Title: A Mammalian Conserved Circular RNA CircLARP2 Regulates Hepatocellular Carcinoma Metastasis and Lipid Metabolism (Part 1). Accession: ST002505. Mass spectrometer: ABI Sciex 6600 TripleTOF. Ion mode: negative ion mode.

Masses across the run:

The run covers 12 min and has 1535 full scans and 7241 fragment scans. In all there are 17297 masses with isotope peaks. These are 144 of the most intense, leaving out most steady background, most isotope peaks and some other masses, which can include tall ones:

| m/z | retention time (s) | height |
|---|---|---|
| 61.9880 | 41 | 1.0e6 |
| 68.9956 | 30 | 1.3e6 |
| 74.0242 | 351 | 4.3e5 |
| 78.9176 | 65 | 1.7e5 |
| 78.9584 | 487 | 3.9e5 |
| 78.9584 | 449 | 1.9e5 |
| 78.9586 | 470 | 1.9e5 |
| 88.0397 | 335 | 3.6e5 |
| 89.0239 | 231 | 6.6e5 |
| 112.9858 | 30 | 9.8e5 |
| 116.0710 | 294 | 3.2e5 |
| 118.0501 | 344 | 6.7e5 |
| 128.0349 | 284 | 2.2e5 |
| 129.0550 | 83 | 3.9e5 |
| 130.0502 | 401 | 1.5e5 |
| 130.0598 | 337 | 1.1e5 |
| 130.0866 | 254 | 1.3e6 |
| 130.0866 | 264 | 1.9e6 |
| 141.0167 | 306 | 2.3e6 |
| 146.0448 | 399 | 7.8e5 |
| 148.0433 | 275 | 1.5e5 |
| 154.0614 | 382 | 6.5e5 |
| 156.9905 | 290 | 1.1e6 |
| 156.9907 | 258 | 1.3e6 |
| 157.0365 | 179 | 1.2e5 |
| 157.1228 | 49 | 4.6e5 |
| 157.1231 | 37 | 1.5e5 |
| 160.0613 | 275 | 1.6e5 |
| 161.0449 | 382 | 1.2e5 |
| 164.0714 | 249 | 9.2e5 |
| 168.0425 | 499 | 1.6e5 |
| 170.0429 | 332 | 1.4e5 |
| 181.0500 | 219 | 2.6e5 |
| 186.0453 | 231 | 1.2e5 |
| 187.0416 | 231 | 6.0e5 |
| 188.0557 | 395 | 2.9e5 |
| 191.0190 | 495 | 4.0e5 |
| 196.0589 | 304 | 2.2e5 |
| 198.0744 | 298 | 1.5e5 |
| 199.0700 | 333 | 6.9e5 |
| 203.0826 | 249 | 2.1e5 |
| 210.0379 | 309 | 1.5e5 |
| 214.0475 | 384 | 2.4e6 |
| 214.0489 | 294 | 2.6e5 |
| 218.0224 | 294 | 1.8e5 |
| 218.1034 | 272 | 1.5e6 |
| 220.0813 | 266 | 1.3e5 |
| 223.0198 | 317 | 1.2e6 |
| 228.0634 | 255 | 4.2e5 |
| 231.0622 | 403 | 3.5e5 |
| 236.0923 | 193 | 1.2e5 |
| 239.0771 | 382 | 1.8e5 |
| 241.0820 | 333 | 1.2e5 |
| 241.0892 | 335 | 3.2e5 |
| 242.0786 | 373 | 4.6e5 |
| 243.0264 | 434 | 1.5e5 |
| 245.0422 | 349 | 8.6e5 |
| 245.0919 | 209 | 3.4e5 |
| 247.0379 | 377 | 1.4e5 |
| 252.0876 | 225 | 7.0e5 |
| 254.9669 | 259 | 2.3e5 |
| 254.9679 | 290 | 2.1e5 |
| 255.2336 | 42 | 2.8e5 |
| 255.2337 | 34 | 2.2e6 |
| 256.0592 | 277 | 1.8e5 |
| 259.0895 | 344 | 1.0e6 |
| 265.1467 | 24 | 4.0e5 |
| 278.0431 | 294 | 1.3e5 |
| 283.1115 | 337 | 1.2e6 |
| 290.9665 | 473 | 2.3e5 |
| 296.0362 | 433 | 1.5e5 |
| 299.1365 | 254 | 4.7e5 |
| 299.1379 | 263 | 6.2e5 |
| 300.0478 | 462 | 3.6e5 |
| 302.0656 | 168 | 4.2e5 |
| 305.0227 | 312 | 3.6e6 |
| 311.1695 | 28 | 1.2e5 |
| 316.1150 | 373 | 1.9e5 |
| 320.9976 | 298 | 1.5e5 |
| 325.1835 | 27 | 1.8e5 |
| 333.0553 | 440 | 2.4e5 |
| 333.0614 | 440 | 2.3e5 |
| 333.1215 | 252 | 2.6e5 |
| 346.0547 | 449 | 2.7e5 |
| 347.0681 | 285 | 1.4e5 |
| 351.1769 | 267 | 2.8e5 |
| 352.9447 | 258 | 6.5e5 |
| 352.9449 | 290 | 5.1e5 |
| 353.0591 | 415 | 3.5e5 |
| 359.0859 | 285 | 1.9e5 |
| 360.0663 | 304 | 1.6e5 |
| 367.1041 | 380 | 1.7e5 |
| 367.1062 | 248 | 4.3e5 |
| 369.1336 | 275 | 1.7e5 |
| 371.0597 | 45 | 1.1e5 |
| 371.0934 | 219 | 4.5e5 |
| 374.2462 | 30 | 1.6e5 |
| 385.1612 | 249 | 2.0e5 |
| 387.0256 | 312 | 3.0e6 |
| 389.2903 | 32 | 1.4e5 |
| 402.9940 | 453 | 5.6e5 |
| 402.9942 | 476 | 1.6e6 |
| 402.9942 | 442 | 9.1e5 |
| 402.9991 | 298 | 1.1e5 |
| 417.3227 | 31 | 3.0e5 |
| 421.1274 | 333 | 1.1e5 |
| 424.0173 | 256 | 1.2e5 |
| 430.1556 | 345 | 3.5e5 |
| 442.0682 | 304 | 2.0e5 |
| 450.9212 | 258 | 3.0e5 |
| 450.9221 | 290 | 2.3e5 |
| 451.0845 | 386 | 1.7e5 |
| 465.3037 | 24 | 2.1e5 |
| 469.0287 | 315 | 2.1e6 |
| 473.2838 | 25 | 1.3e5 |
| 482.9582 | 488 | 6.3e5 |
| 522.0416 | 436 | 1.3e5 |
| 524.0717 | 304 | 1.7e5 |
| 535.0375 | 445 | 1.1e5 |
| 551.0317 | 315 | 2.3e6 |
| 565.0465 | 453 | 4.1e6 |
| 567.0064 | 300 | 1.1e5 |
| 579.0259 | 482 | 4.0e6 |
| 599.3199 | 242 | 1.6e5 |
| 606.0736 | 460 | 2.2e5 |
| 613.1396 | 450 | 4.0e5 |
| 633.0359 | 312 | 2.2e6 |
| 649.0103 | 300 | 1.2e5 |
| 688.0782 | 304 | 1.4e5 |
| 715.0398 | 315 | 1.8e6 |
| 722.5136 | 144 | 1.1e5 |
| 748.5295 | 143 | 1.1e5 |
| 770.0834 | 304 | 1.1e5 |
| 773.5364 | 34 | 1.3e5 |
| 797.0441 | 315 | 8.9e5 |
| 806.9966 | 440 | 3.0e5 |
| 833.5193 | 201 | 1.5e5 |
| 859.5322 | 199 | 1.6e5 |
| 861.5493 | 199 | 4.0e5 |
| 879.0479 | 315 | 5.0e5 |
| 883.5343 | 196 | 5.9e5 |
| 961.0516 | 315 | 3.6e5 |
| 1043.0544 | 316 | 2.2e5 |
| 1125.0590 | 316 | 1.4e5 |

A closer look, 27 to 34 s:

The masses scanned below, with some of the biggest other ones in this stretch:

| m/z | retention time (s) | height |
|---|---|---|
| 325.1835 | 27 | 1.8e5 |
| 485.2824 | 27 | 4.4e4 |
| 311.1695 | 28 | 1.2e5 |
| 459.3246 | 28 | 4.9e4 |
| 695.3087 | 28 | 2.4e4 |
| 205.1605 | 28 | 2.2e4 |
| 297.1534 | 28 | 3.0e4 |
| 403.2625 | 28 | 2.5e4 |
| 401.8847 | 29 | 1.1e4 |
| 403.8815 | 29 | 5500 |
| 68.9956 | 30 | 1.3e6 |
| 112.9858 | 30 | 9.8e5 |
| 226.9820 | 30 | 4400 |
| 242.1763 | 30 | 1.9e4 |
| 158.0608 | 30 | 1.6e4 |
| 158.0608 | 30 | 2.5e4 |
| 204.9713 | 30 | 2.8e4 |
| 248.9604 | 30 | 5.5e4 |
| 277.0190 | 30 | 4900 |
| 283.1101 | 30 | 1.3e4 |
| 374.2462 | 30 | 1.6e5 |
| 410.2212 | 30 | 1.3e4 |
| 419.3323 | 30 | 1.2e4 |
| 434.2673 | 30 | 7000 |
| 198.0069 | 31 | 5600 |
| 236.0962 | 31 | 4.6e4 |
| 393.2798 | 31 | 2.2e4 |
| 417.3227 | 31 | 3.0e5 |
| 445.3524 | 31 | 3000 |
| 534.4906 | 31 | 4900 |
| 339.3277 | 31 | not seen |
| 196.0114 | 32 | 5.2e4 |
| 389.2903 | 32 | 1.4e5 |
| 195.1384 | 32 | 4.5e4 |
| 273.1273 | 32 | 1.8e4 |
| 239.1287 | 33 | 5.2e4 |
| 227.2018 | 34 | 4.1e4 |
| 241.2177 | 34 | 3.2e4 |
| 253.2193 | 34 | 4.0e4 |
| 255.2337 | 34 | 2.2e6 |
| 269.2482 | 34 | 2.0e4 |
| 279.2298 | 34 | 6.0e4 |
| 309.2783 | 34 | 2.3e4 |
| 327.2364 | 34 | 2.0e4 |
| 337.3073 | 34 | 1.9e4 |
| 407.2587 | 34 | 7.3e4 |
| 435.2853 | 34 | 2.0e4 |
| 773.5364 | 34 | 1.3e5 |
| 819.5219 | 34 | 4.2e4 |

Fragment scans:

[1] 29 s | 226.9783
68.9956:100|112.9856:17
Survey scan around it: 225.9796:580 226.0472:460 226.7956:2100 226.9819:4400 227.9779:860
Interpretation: The ion is C4HF6O4-. (p = 0.95).
Annotated peaks: m/z 68.9956 CF3- | m/z 112.9856 C2F3O2-

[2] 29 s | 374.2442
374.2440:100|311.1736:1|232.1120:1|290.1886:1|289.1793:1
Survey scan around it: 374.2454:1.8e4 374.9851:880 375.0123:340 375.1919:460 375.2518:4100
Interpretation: Ion formula probably C21H32N3O3-. (p = 0.57).
Possible structures for C21H33N3O3 [M-H]- (probability): N-tert-butyl-3,5-bis(3-methylbutanoylamino)benzamide, CC(C)CC(=O)Nc1cc(NC(=O)CC(C)C)cc(C(=O)NC(C)(C)C)c1: 0.28 | CC(C)(C)C(=O)Nc1cc(NC(=O)C(C)(C)C)cc(NC(=O)C(C)(C)C)c1: 0.06 | not listed: 0.66
Annotated peaks: m/z 289.1793 C18H25O3- (loss of C3H7N3) | m/z 311.1736 C19H23N2O2- | m/z 374.2440 C21H32N3O3- (precursor)

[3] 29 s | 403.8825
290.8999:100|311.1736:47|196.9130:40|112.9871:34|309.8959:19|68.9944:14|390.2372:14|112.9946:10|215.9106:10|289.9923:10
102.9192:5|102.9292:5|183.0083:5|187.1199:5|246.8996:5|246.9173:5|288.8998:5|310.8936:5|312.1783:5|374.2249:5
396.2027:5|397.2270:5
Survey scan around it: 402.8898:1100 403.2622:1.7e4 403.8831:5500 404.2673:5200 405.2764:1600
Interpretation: Likely inorganic or metal-containing ion. This scan alone may not settle the call. (p = 0.78) The spectrum may be mixed.

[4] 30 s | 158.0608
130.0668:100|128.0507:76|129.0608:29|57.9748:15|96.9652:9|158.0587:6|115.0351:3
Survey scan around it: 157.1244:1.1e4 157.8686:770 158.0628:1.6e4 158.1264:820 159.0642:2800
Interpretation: Tentatively Indole-3-acetaldehyde, O=CCc1c[nH]c2ccccc12 (C10H9NO, [M-H]-). (p = 0.57).
Possible structures for C10H9NO [M-H]- (probability): Indole-3-acetaldehyde, O=CCc1c[nH]c2ccccc12: 0.57 | not listed: 0.43
Annotated peaks: m/z 128.0507 C9H6N- (loss of CH2O) | m/z 130.0668 C9H8N- (loss of CO)

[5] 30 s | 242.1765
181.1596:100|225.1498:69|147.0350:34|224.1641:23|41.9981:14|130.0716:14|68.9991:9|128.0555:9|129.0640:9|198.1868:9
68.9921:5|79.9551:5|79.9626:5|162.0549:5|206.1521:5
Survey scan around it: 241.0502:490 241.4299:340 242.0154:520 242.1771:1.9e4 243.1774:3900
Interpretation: C13H24NO3-; most likely C13H25NO3 as [M-H]-. No structure assigned. (p = 0.96). Likely class: Fatty Acyls.
Possible structures for C13H25NO3 [M-H]- (probability): 13-amino-13-oxotridecanoic acid, NC(=O)CCCCCCCCCCCC(=O)O (in silico): 0.16 | not listed: 0.84
Annotated peaks: m/z 41.9981 CNO- | m/z 68.9991 C3HO2- | m/z 181.1596 C12H21O- (loss of CH3NO2) | m/z 198.1868 C12H24NO- (loss of CO2) | m/z 224.1641 C13H22NO2- (loss of H2O) | m/z 225.1498 C13H21O3- (loss of NH3)

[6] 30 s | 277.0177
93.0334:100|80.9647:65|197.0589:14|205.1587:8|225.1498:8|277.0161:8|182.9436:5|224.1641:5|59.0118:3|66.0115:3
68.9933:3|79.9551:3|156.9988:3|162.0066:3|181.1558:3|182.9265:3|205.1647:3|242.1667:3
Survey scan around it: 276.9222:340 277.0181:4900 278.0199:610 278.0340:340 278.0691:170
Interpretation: Ranked ion formulas (unconfirmed): C13H9O5S-, score 0.39. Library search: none.

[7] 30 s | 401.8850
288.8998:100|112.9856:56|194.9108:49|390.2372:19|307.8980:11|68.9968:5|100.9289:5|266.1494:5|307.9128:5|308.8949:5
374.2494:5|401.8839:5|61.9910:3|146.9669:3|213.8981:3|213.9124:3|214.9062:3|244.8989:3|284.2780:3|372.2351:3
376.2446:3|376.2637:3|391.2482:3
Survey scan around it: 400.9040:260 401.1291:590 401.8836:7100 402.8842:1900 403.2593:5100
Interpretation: Likely inorganic or metal-containing ion. (p = 0.80)

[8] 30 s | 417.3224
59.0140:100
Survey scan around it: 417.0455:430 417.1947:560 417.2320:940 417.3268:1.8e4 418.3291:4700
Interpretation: The ion is C23H45O6-. This scan alone may not settle the call. (p = 0.94).
Annotated peaks: m/z 59.0140 C2H3O2-

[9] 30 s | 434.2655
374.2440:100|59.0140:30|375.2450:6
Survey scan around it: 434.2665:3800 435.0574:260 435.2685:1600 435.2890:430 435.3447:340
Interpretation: Comes out with scan 2, and together they fit one molecule, C21H33N3O3, as [M-H]- there and [M+CH3COO]- here. The ion is then C23H36N3O5-.
Annotated peaks: m/z 59.0140 C2H3O2- | m/z 374.2440 C21H32N3O3- (loss of C2H4O2)

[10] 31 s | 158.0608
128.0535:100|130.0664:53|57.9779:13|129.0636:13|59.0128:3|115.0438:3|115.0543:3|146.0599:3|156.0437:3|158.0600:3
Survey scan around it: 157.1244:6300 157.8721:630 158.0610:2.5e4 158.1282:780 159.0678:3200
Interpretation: The ion is C10H8NO-. This scan alone may not settle the call.

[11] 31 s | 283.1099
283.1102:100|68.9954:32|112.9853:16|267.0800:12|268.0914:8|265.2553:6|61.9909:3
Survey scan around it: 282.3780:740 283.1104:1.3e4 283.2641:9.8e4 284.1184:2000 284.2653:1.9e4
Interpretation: Ion formula probably C16H15N2O3-. This scan alone may not settle the call. The spectrum may be mixed.

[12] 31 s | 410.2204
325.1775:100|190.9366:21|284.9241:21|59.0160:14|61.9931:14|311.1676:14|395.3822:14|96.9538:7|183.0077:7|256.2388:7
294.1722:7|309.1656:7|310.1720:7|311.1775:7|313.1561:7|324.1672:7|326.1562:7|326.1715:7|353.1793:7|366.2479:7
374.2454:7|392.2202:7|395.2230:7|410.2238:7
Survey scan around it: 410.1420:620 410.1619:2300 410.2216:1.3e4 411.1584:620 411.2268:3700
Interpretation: Appears at about the same time as scan 2, and together they fit one molecule, C21H33N3O3, as [M-H]- there and [M+Cl]- here. So this ion is probably C21H33ClN3O3-.

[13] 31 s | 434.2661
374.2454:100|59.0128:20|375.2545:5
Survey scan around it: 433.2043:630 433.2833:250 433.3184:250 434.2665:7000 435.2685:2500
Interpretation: Elutes with scan 2, and the two masses fit one molecule, C21H33N3O3, as [M-H]- there and [M+CH3COO]- here. So this ion is probably C23H36N3O5-.
Annotated peaks: m/z 59.0128 C2H3O2- | m/z 374.2454 C21H32N3O3- (loss of C2H4O2)

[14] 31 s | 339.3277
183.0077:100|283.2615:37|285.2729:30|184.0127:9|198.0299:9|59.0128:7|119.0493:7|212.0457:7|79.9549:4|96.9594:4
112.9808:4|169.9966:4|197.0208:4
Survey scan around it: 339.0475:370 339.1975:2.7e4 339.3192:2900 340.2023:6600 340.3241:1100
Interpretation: Ion formula probably C22H43O2-. This scan alone may not settle the call.

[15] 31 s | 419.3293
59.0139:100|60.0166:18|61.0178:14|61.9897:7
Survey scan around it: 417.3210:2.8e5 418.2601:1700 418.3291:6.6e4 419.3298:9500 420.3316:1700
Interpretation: The ion is C23H45O6-. The selected precursor is its M+2 isotope peak. (p = 0.94)

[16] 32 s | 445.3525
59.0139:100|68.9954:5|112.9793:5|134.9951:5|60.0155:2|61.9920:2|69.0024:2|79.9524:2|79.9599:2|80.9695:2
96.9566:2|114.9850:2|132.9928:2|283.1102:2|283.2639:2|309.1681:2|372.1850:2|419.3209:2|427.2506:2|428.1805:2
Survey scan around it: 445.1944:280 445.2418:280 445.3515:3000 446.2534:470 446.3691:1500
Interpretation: Small ions: 59.0139 C2H3O2-. Ranked ion formulas (unconfirmed): C25H49O6-, score 0.13. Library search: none.

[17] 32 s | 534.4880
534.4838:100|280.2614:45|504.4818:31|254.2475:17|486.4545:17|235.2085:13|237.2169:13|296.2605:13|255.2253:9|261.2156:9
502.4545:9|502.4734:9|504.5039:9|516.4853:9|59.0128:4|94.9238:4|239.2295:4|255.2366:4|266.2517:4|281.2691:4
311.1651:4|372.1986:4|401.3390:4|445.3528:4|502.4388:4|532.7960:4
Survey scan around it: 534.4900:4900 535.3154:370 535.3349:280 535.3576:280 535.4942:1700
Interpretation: Ion formula probably C34H64NO3-. This scan alone may not settle the call.

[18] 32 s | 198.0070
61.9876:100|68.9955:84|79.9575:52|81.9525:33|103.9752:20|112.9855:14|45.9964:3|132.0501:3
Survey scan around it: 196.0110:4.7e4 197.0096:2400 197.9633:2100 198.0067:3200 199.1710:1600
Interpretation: Likely inorganic or metal-containing ion. (p = 0.65)

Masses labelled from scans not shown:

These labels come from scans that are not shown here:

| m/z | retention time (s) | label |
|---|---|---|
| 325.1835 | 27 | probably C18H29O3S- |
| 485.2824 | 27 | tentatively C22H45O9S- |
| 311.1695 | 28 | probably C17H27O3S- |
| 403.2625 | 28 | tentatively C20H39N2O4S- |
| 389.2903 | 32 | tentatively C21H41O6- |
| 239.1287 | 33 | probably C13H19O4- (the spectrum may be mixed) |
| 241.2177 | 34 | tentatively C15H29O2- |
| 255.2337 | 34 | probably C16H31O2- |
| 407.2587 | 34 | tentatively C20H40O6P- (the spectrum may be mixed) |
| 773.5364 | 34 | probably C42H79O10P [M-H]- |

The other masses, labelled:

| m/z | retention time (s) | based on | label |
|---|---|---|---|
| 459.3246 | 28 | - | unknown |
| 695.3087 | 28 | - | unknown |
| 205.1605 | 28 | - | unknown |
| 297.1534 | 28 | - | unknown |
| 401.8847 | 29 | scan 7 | probably an inorganic or metal-containing ion |
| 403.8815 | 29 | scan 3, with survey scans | probably an isotope peak of 401.8847 |
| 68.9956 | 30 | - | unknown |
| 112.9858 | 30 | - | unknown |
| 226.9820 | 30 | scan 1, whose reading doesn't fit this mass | unknown |
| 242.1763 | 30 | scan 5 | probably C13H25NO3 [M-H]- |
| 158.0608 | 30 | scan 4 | tentatively Indole-3-acetaldehyde, C10H9NO [M-H]- |
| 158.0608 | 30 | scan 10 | probably C10H8NO- |
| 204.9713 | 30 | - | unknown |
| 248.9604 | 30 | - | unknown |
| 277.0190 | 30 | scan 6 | unknown |
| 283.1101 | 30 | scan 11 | tentatively C16H15N2O3- (the spectrum may be mixed) |
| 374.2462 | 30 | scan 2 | tentatively C21H32N3O3-, which with 434.2673 and 410.2212 fits [M-H]- of C21H33N3O3 |
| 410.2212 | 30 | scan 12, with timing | probably [M+Cl]- of the molecule that gives 374.2462 (tentatively C21H33N3O3) |
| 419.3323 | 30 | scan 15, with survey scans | probably an isotope peak of 417.3227 |
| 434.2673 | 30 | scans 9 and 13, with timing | probably [M+CH3COO]- of the molecule that gives 374.2462 (tentatively C21H33N3O3) |
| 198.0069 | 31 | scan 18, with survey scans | probably an isotope peak of 196.0114 |
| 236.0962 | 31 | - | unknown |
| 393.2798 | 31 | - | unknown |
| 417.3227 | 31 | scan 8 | probably C23H45O6- |
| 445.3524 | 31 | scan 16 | unknown |
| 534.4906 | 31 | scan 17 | tentatively C34H64NO3- |
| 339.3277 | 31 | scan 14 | tentatively C22H43O2- (not in the survey scan, so doubtful) |
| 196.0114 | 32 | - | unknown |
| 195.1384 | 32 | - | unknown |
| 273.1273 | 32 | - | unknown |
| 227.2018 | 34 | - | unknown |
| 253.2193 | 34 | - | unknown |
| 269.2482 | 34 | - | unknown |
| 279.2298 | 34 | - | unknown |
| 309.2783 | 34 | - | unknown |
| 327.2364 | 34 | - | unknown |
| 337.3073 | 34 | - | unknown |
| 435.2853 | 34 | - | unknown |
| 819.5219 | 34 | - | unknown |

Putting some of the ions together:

- At 30 s, 3 masses probably come from one molecule, C21H33N3O3: 374.2462 [M-H]-, 434.2673 [M+CH3COO]- and 410.2212 [M+Cl]-.